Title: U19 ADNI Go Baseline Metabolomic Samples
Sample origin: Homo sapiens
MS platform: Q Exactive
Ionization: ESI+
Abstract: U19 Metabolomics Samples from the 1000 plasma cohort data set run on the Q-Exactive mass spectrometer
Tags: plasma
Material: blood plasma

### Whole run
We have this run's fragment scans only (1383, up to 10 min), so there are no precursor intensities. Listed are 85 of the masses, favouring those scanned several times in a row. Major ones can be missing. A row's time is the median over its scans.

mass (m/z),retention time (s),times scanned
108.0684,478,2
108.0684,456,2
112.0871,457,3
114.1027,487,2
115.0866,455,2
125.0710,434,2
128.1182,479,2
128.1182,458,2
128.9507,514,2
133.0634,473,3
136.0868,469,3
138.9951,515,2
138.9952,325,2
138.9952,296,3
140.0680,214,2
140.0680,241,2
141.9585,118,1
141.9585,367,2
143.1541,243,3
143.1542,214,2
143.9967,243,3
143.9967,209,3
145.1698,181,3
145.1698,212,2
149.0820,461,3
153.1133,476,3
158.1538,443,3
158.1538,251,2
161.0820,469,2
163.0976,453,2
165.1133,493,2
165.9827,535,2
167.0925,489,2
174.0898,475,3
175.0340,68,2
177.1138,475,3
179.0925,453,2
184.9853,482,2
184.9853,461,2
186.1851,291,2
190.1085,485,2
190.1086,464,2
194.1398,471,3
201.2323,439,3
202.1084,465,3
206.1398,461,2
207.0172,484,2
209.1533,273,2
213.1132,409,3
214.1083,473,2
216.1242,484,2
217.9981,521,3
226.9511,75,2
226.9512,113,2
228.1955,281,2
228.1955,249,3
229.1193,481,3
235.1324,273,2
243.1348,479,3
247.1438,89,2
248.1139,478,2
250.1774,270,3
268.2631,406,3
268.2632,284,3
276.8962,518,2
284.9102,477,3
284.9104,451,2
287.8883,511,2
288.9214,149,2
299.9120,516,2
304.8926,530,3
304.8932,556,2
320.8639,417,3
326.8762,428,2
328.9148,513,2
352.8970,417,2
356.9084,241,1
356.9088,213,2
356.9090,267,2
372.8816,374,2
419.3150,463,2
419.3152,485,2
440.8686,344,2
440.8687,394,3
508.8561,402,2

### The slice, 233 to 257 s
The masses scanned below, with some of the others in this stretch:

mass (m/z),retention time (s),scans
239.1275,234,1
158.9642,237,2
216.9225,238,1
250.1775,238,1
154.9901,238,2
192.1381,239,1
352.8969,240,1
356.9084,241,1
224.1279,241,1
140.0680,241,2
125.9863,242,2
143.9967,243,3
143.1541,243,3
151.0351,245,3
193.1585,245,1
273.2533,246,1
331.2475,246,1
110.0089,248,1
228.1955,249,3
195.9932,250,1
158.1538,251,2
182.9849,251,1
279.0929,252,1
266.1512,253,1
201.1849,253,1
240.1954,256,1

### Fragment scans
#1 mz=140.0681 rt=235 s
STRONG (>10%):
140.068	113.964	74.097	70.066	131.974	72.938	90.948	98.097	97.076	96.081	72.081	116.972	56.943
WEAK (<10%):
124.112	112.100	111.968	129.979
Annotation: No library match. No confident formula.

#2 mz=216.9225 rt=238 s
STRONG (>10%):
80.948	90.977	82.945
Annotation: Probably not a sample metabolite as such: salt cluster ion, C2O2ClF3Na3+. Estimated probability 0.97.

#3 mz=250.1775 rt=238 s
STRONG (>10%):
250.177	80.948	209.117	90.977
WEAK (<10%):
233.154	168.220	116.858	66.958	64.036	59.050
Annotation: The ion is C13H25NNaO2+. Another ion of the same compound would help confirm this.

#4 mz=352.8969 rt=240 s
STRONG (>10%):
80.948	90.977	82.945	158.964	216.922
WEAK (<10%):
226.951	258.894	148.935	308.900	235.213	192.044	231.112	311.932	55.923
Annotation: Reads as inorganic or metal-containing ion. Estimated probability 0.80.

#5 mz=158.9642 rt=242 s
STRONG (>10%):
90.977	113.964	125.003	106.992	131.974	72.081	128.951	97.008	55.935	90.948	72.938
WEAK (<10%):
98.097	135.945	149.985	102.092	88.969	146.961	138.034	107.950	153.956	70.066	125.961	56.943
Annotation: Reads as salt cluster ion. A better scan would help confirm this. Estimated probability 0.78.

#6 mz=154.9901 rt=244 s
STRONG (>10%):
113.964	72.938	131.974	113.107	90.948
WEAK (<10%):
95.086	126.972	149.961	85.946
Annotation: Reads as inorganic or metal-containing ion. Estimated probability 0.80.

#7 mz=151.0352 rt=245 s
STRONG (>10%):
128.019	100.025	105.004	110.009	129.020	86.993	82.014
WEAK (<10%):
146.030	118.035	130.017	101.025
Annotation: Probably not a sample metabolite as such: magnesium adduct ion, MgC5H7N2O2+. Estimated probability 0.79.

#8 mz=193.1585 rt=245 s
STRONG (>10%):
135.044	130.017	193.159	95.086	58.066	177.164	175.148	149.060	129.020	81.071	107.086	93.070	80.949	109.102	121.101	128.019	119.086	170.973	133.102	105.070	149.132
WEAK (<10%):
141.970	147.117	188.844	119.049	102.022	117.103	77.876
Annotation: The ion is C13H21O+. May be an in-source fragment. Some main peaks are unassigned, so the spectrum may be mixed.

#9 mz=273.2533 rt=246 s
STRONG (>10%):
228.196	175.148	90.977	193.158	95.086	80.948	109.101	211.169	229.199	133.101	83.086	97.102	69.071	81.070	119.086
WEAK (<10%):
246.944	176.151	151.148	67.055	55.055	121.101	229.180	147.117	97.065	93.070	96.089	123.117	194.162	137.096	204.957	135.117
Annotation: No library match. No confident formula. Precursor loses C2H7N to 228.196. Small ions: 151.148 C11H19+, 97.102 C7H13+.

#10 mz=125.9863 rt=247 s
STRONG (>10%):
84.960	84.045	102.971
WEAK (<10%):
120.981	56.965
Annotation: Probably not a sample metabolite as such: calcium adduct ion, CaC3H4NO2+. Estimated probability 0.65.

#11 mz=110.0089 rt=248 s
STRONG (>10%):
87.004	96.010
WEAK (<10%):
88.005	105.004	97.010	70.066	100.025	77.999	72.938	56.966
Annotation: Probably not a sample metabolite as such: magnesium adduct ion, MgC3H4NO2+. Estimated probability 0.94.

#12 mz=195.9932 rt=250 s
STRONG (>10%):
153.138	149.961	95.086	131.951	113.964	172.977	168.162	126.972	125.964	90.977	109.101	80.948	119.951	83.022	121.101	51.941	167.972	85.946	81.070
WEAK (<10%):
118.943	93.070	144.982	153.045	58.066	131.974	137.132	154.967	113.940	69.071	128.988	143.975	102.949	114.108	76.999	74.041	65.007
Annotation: Reads as inorganic or metal-containing ion. Estimated probability 0.80.

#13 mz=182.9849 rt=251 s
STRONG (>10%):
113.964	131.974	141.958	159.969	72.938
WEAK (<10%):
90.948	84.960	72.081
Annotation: Reads as inorganic or metal-containing ion. Estimated probability 0.80.

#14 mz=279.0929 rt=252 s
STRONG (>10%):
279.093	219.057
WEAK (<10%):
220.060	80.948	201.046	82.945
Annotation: Best ion formula, uncertain: C18H16OP+.

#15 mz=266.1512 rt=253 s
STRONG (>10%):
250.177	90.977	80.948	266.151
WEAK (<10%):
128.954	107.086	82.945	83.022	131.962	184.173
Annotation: The ion is C13H25KNO2+. Another ion of the same compound would help confirm this. Some main peaks are unassigned, so the spectrum may be mixed.

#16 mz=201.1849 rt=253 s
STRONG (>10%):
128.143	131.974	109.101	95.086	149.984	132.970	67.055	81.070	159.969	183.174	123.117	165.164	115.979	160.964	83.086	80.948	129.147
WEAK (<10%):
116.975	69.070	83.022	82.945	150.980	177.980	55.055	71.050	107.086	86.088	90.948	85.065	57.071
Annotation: Likely formula C12H24O2 ([M+H]+, ion C12H25O2+). Some main peaks are unassigned, so the spectrum may be mixed.

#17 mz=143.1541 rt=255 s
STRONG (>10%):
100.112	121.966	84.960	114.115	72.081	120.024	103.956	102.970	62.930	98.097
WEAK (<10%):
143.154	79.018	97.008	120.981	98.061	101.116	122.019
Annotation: Likely formula C8H18N2 ([M+H]+, ion C8H19N2+). Some main peaks are unassigned, so the spectrum may be mixed.

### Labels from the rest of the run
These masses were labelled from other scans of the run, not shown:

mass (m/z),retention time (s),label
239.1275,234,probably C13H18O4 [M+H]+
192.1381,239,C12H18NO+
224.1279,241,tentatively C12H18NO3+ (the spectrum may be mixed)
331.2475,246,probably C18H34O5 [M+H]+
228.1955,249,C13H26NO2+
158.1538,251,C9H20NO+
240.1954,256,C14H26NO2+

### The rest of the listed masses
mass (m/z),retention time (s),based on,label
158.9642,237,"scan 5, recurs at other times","probably a salt cluster ion (perhaps background, or a peak's tail)"
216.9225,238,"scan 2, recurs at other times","probably a salt cluster ion (perhaps background, or a peak's tail)"
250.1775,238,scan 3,probably C13H25NNaO2+
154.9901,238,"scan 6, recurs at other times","probably an inorganic or metal-containing ion (perhaps background, or a peak's tail)"
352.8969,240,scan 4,probably an inorganic or metal-containing ion
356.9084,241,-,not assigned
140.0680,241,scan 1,not assigned
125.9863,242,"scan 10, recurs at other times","probably a calcium adduct ion (perhaps background, or a peak's tail)"
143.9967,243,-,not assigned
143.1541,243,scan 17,probably C8H18N2 [M+H]+ (the spectrum may be mixed)
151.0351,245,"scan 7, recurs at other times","probably a magnesium adduct ion (perhaps background, or a peak's tail)"
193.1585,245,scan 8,probably C13H21O+ (the spectrum may be mixed)
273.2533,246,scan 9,not assigned
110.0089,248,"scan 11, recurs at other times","probably a magnesium adduct ion (perhaps background, or a peak's tail)"
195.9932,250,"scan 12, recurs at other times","probably an inorganic or metal-containing ion (perhaps background, or a peak's tail)"
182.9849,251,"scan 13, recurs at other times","probably an inorganic or metal-containing ion (perhaps background, or a peak's tail)"
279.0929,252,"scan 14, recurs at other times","tentatively C18H16OP+ (perhaps background, or a peak's tail)"
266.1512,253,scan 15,probably C13H25KNO2+ (the spectrum may be mixed)
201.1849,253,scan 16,probably C12H24O2 [M+H]+ (the spectrum may be mixed)